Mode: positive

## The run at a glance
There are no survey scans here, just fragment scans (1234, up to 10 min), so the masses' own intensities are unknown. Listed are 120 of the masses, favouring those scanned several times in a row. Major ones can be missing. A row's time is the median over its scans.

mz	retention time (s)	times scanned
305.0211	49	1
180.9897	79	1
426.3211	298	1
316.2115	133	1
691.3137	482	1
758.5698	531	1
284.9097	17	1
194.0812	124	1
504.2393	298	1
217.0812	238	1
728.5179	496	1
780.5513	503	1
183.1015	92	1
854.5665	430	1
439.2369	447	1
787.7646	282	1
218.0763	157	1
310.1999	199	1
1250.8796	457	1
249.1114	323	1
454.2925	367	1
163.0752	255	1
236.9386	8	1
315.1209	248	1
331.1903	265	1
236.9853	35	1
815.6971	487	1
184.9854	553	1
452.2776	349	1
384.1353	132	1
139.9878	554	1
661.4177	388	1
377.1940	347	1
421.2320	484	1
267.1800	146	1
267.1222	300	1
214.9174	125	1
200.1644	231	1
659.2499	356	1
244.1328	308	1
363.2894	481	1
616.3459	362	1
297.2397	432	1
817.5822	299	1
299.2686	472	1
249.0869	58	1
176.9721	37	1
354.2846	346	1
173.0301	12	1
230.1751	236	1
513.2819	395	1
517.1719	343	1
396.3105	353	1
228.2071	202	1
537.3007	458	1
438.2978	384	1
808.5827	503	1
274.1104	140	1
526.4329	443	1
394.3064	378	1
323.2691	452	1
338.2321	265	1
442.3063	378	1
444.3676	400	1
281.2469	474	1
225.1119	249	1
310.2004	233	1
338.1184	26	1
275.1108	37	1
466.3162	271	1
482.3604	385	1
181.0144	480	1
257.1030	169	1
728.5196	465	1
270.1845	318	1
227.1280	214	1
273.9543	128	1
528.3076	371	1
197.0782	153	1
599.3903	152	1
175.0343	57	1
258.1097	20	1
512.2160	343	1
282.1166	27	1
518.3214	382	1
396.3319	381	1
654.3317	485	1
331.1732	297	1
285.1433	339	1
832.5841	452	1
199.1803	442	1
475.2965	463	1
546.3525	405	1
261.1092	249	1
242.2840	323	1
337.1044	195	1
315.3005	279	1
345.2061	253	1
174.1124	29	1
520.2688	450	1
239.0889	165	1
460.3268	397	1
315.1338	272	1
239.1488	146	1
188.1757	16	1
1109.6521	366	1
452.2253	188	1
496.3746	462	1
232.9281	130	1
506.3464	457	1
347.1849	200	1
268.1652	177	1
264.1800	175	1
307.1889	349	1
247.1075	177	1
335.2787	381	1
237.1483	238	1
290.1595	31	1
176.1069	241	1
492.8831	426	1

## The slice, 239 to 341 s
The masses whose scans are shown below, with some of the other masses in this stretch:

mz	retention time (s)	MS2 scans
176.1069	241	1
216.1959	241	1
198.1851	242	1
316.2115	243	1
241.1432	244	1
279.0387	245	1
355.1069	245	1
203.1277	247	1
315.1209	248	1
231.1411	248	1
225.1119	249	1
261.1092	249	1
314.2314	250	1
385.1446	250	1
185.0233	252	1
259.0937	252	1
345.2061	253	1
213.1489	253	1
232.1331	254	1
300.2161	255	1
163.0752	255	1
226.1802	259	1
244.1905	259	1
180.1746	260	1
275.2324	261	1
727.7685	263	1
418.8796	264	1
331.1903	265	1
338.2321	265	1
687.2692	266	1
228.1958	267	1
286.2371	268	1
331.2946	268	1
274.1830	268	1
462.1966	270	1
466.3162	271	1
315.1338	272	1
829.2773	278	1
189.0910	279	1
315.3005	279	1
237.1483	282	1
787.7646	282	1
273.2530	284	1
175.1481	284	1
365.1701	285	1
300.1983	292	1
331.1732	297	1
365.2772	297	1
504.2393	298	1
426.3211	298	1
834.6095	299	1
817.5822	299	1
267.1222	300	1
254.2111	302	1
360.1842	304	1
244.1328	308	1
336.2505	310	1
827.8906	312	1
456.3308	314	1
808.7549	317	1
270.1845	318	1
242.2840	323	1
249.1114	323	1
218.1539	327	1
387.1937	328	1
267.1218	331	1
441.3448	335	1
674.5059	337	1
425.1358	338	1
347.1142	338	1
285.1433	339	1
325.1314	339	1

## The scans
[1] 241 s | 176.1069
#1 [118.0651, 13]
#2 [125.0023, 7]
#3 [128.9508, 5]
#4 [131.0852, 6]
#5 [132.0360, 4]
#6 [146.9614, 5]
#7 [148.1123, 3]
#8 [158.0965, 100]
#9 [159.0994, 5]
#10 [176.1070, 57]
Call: Assigned product ions: 158.0965 C11H12N+, 131.0852 C10H11+, 118.0651 C8H8N+. Ion formula C11H14NO+; adduct and structure open.

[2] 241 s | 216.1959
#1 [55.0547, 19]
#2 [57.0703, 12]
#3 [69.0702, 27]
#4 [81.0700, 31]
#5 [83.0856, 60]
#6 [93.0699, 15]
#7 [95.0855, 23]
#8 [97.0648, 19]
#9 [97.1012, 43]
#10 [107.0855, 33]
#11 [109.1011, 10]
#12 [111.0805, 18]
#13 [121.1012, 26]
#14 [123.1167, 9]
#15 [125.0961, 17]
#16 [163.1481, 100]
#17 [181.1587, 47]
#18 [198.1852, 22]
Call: Assigned product ions: 181.1587 C12H21O+, 163.1481 C12H19+, 83.0856 C6H11+. Ion formula C12H26NO2+; adduct and structure open.

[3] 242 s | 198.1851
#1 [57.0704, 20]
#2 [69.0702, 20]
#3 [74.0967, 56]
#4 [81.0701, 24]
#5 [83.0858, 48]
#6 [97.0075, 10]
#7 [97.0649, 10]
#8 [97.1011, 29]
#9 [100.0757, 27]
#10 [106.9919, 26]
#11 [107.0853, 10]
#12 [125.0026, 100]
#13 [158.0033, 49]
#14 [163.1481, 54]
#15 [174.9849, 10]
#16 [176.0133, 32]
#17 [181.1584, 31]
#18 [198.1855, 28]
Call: Ion formula C12H24NO+; adduct and structure open. Another ion of the same compound would help confirm this.

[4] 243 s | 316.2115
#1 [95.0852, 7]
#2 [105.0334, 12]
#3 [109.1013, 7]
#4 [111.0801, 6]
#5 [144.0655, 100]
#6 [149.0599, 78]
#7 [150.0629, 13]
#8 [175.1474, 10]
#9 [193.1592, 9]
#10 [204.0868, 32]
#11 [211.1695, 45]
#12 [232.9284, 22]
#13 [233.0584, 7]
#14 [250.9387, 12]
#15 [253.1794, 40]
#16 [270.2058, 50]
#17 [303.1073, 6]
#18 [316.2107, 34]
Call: C16H30NO5+; most likely C16H29NO5 as [M+H]+. No structure assigned. Likely class: Carboxylic acids and derivatives.

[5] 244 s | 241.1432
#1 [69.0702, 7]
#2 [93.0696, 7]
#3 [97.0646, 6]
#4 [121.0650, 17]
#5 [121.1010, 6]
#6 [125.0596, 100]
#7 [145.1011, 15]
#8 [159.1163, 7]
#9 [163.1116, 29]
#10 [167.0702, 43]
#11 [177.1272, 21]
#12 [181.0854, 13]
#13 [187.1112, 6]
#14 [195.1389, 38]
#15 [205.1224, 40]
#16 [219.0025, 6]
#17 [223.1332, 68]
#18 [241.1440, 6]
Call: C13H21O4+; most likely C13H20O4 as [M+H]+. No structure assigned.

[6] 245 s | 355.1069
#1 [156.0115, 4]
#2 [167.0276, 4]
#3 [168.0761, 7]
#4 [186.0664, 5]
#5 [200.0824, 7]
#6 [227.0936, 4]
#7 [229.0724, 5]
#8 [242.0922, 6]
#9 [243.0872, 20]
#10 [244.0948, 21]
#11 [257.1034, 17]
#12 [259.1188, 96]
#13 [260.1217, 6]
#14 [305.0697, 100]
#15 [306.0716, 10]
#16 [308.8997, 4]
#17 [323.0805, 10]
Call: C14H19N4O5S+; most likely C14H18N4O5S as [M+H]+. No structure assigned.

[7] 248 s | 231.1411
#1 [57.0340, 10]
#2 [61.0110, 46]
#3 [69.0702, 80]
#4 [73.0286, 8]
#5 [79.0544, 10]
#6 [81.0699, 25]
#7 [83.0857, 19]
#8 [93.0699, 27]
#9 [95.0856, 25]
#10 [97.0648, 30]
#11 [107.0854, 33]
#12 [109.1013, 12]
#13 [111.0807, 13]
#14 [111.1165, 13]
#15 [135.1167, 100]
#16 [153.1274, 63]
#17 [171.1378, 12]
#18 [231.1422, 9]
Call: Ion formula C12H23O2S+; adduct and structure open.

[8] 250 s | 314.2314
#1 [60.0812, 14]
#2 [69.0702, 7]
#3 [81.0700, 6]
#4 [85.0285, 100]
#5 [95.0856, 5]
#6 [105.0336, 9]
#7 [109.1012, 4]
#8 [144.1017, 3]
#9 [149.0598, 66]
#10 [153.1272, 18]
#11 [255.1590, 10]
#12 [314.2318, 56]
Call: Fragments: 255.1590 C14H23O4+, 153.1272 C10H17O+, 149.0598 C9H9O2+, 105.0336 C7H5O+, 85.0285 C4H5O2+, 60.0812 C3H10N+. acylcarnitine; CAR 10:1; C17H31NO4; [M+H]+. Double-bond position and branching are not determined.

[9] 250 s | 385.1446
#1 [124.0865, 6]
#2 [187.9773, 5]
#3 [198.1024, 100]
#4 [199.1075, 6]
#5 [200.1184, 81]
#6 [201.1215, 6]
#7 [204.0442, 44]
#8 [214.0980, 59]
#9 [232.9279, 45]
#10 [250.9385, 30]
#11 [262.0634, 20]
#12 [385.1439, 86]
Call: Assigned product ions: 214.0980 C12H12N3O+, 200.1184 C12H14N3+. C18H21N6O2S+; most likely C18H20N6O2S as [M+H]+. No structure assigned. Likely class: Benzene and substituted derivatives.
Possible structures for C18H20N6O2S [M+H]+ (probability):
  Cc1cc(C)nc(Nc2ccc(S(=O)(=O)Nc3nc(C)cc(C)n3)cc2)n1 (in silico): 23%
  something else: 77%

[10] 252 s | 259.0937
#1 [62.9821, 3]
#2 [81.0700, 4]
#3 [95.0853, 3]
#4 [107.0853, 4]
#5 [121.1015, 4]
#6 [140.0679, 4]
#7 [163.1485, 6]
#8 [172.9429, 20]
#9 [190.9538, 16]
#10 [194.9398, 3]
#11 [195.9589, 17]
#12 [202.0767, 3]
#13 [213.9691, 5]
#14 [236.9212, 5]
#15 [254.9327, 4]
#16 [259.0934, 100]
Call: Reads as inorganic or metal-containing ion.

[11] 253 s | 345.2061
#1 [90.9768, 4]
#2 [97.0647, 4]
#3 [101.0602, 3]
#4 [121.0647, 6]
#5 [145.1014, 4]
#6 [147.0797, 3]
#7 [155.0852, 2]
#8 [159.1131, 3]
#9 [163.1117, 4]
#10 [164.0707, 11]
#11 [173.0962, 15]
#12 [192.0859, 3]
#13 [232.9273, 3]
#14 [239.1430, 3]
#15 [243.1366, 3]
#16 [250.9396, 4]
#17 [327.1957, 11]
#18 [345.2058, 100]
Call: Assigned ions: 327.1957 C21H27O3+, 173.0962 C12H13O+, 163.1117 C11H15O+, 145.1014 C11H13+, 121.0647 C8H9O+, 97.0647 C6H9O+. Ion formula C21H29O4+; adduct and structure open.
Possible structures for C21H28O4 [M+H]+ (probability):
  21-hydroxypregn-4-ene-3,11,20-trione, CC12CCC(=O)C=C1CCC1C2C(=O)CC2(C)C(C(=O)CO)CCC12: 22%
  CC(=O)C1CC(O)C2C3CCC4=CC(=O)CCC4(C)C3C(=O)CC12C: 14%
  Deprodone, CC(=O)C1(O)CCC2C3CCC4=CC(=O)C=CC4(C)C3C(O)CC21C: 10%
  21-Deoxycortisone, CC(=O)C1(O)CCC2C3CCC4=CC(=O)CCC4(C)C3C(=O)CC21C: 8%
  CC(=O)C1CCC2C3CCC4=CC(=O)CCC4(C)C3C(=O)CC12CO: 4%
  something else: 42%

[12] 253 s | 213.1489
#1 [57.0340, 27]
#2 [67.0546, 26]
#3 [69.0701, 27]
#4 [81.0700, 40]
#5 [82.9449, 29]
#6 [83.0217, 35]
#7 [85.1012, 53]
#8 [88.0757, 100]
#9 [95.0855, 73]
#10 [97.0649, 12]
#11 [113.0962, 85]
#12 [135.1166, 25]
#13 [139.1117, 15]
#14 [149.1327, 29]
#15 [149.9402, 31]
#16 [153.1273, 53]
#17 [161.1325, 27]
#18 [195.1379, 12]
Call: Ion formula C12H21O3+; adduct and structure open.

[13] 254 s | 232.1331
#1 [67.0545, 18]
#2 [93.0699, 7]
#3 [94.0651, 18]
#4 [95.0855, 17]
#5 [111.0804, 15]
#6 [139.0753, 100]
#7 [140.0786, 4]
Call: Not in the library, but it fragments like Methfuroxam (Cc1oc(C)c(C(=O)Nc2ccccc2)c1C) offset by +2.0157 = +H2. 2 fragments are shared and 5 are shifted. Likely C14H17NO2, observed as [M+H]+. Reads as two more hydrogens (a reduced form). The formula is firmer than the structure.

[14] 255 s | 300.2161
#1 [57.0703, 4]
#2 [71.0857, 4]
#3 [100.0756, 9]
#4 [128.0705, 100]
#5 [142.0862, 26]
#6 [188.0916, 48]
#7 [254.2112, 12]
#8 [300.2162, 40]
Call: Peaks explained: 254.2112 C15H28NO2+, 188.0916 C8H14NO4+, 142.0862 C7H12NO2+, 128.0705 C6H10NO2+. C16H30NO4+; most likely C16H29NO4 as [M+H]+. No structure assigned.
Possible structures for C16H29NO4 [M+H]+ (probability):
  4-(2-ethylhexoxy)-4-oxo-2-pyrrolidin-1-ylbutanoic acid, CCCCC(CC)COC(=O)CC(C(=O)O)N1CCCC1: 22%
  CCCCC(CC)COC(=O)CCN1CCCC1C(=O)O (in silico): 8%
  something else: 70%

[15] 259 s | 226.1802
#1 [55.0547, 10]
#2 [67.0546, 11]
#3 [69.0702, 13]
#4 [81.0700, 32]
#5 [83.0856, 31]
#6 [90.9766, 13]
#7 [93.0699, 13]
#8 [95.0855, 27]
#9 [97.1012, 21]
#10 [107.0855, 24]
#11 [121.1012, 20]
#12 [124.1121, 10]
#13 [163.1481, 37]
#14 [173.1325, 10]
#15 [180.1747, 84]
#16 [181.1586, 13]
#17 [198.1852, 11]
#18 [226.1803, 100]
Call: Assigned ions: 180.1747 C12H22N+, 163.1481 C12H19+. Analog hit: FA 13:1;O2 | [M+H-H2O]+ | delta -0.9840 | +HN -O. (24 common, 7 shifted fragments) That gives C13H24NO2+. Suggests O replaced by NH (such as acid to amide). The scaffold is a hypothesis.

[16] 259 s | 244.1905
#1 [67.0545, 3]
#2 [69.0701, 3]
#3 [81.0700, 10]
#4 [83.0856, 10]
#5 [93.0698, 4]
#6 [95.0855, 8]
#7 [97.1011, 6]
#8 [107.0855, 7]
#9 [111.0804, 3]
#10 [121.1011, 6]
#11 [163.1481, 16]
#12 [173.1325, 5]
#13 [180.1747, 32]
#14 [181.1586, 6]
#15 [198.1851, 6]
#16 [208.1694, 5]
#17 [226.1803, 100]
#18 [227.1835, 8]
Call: Assigned ions: 226.1803 C13H24NO2+, 180.1747 C12H22N+, 163.1481 C12H19+, 81.0700 C6H9+. C13H26NO3+; most likely C13H25NO3 as [M+H]+. No structure assigned. Likely class: Fatty Acyls.
Possible structures for C13H25NO3 [M+H]+ (probability):
  13-amino-13-oxotridecanoic acid, NC(=O)CCCCCCCCCCCC(=O)O (in silico): 21%
  something else: 79%

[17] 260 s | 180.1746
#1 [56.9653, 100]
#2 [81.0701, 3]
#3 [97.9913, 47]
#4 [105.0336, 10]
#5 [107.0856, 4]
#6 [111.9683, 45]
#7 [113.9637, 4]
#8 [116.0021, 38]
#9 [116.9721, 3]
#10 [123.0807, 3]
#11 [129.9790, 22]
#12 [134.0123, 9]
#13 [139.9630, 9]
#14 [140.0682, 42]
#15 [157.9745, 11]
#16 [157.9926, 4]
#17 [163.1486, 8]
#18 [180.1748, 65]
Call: Tentative composition C12H22N+. Possibly formed in the source. Some main peaks are unassigned, so the spectrum may be mixed.

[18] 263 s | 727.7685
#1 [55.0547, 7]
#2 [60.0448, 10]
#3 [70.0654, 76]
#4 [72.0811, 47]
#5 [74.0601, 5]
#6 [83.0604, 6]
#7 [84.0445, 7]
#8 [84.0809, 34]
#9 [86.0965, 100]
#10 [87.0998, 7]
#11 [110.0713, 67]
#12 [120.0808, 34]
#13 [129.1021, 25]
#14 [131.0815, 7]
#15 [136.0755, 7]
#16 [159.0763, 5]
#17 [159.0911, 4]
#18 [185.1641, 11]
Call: By mass alone: 110.0713 C5H8N3+, 86.0965 C5H12N+, 84.0809 C5H10N+, 72.0811 C4H10N+, 70.0654 C4H8N+. Often a marker: 110.0713 (histidine immonium), 86.0965 (leucine or isoleucine immonium), 84.0809 (lysine or pipecolate immonium); isomers are possible.

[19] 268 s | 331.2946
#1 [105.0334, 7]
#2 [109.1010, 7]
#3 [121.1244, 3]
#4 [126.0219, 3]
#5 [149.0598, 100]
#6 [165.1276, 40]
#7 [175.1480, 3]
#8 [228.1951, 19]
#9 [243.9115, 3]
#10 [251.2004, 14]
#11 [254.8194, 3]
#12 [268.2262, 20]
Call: Formula candidates: C18H39N2O3+ 0.39. By mass alone: 109.1010 C8H13+.

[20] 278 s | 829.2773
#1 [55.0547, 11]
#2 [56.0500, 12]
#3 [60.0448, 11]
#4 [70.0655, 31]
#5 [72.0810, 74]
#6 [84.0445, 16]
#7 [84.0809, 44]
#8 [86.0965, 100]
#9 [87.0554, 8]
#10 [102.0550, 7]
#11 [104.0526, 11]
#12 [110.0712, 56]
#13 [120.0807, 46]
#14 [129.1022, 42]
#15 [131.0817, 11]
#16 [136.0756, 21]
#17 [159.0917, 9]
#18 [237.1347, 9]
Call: By mass alone: 120.0807 C8H10N+, 110.0712 C5H8N3+, 86.0965 C5H12N+, 84.0809 C5H10N+, 72.0810 C4H10N+. Often a marker: 120.0807 (phenylalanine immonium), 110.0712 (histidine immonium), 86.0965 (leucine or isoleucine immonium); isomers are possible.

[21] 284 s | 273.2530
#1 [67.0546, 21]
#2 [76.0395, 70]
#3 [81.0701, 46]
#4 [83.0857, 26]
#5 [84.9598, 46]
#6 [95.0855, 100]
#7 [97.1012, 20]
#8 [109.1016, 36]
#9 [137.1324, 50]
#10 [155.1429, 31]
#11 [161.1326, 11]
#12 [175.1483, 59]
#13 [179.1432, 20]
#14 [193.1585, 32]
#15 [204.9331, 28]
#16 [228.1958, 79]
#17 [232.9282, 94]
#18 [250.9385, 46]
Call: Precursor loses C2H7N to 228.1958. By mass alone: 155.1429 C10H19O+, 97.1012 C7H13+, 83.0857 C6H11+, 76.0395 C2H6NO2+, 67.0546 C5H7+.

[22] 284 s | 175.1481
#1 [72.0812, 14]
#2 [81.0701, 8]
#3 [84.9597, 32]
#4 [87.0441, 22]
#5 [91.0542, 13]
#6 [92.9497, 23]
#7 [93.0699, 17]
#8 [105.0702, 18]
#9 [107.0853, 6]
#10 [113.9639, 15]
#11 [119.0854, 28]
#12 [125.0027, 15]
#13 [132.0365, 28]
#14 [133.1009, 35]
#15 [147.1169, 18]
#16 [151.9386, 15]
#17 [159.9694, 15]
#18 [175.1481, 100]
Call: Ion formula C13H19+; adduct and structure open.

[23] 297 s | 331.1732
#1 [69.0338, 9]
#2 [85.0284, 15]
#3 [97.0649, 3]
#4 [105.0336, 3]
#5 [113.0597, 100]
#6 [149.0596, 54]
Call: Formula candidates: C20H27O2S+ 0.23; C14H28NaO7+ 0.15. By mass alone: 113.0597 C6H9O2+, 85.0284 C4H5O2+, 69.0338 C4H5O+.

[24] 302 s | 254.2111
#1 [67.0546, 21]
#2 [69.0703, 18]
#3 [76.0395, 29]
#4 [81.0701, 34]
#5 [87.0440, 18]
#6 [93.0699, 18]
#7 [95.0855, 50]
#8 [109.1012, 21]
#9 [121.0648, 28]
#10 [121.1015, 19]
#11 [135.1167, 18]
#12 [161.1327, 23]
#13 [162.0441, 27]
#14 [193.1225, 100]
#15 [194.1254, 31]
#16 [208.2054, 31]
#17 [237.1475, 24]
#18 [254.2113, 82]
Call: Ion formula C15H28NO2+; adduct and structure open.

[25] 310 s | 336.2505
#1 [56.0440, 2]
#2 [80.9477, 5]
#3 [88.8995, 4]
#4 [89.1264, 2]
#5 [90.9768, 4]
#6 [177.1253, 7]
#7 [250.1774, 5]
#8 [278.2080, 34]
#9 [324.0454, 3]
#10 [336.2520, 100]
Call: Assigned product ions: 250.1774 C13H25NNaO2+, 177.1253 C10H18NaO+. C18H35NNaO3+; most likely C18H35NO3 as [M+Na]+. No structure assigned.

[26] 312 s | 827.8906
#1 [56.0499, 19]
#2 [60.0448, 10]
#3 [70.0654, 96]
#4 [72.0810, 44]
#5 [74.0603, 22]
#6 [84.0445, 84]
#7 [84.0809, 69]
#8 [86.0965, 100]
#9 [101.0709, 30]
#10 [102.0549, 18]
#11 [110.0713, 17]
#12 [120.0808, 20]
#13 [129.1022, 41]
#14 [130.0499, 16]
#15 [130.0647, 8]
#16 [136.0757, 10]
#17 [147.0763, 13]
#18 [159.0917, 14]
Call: By mass alone: 86.0965 C5H12N+, 84.0809 C5H10N+, 84.0445 C4H6NO+, 72.0810 C4H10N+, 70.0654 C4H8N+. Often a marker: 86.0965 (leucine or isoleucine immonium), 84.0809 (lysine or pipecolate immonium), 84.0445 (glutamate or glutamine fragment); isomers are possible.

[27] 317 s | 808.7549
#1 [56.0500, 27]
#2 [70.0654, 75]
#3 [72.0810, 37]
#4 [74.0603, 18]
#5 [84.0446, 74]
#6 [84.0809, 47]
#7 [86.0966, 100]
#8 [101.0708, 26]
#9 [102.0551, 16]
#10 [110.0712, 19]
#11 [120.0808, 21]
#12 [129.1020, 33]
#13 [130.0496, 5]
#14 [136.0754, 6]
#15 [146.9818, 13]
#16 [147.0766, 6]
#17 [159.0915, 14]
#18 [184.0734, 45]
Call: By mass alone: 86.0966 C5H12N+, 84.0809 C5H10N+, 84.0446 C4H6NO+, 72.0810 C4H10N+, 70.0654 C4H8N+. Often a marker: 84.0809 (lysine or pipecolate immonium), 84.0446 (glutamate or glutamine fragment), 70.0654 (proline immonium); isomers are possible.

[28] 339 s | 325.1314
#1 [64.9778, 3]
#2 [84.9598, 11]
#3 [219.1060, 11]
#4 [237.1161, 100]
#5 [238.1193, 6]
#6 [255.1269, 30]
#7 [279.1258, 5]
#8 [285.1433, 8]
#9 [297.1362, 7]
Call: Reads as calcium adduct ion (CaC15H25O5+).

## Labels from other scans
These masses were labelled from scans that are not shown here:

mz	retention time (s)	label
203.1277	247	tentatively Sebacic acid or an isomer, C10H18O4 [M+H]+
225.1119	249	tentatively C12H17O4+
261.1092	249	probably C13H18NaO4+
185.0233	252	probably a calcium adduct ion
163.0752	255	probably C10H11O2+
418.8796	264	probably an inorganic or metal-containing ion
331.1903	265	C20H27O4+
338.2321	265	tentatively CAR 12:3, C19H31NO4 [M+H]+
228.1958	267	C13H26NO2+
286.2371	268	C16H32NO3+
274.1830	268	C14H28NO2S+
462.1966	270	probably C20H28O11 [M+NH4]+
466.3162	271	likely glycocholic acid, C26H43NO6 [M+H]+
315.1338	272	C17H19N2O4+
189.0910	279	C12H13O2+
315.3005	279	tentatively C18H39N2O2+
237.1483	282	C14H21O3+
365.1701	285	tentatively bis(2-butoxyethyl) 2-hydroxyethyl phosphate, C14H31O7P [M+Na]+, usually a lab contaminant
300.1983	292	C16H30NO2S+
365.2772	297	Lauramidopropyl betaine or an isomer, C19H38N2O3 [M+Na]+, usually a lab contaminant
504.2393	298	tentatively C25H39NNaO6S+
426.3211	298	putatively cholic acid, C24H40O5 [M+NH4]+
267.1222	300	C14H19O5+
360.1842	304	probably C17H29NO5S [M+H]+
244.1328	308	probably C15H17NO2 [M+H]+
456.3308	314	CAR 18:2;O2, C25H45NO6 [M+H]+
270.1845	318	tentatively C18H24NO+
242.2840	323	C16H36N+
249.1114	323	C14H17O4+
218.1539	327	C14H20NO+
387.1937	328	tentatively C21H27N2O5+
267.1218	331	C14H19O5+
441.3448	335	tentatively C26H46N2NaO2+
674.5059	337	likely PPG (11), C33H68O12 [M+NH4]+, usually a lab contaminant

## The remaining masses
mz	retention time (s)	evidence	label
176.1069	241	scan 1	C11H14NO+
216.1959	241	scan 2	C12H26NO2+
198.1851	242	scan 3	probably C12H24NO+
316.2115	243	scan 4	probably C16H29NO5 [M+H]+
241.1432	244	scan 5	probably C13H20O4 [M+H]+
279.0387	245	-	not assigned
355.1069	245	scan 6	probably C14H18N4O5S [M+H]+
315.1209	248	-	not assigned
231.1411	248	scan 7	C12H23O2S+
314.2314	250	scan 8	CAR 10:1, C17H31NO4 [M+H]+
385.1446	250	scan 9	probably C18H20N6O2S [M+H]+
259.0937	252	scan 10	probably an inorganic or metal-containing ion
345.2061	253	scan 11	C21H29O4+
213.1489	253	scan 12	C12H21O3+
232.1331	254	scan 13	probably C14H17NO2 [M+H]+
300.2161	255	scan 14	probably C16H29NO4 [M+H]+
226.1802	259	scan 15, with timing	probably [M+H-H2O]+ of the molecule that gives 244.1905 (C13H25NO3)
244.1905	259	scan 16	probably C13H25NO3 [M+H]+
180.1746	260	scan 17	tentatively C12H22N+ (the spectrum may be mixed)
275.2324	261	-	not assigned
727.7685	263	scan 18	not assigned
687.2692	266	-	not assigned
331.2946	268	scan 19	not assigned
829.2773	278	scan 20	not assigned
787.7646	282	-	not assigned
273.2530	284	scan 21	not assigned
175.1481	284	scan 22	probably C13H19+
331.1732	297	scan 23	not assigned
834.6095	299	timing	probably [2M+NH4]+ of the molecule that gives 426.3211 (putatively cholic acid)
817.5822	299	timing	probably [2M+H]+ of the molecule that gives 426.3211 (putatively cholic acid)
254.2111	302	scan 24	C15H28NO2+
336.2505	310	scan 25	probably C18H35NO3 [M+Na]+
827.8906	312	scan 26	not assigned
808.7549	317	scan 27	not assigned
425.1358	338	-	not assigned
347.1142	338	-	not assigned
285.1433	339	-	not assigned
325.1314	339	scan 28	probably a calcium adduct ion

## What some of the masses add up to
- At 259 s, 2 masses probably come from one molecule, C13H25NO3: 244.1905 [M+H]+ and 226.1802 [M+H-H2O]+.
- At 298 s, 3 masses probably come from one molecule, putatively cholic acid (C24H40O5): 426.3211 [M+NH4]+, 817.5822 [2M+H]+ and 834.6095 [2M+NH4]+.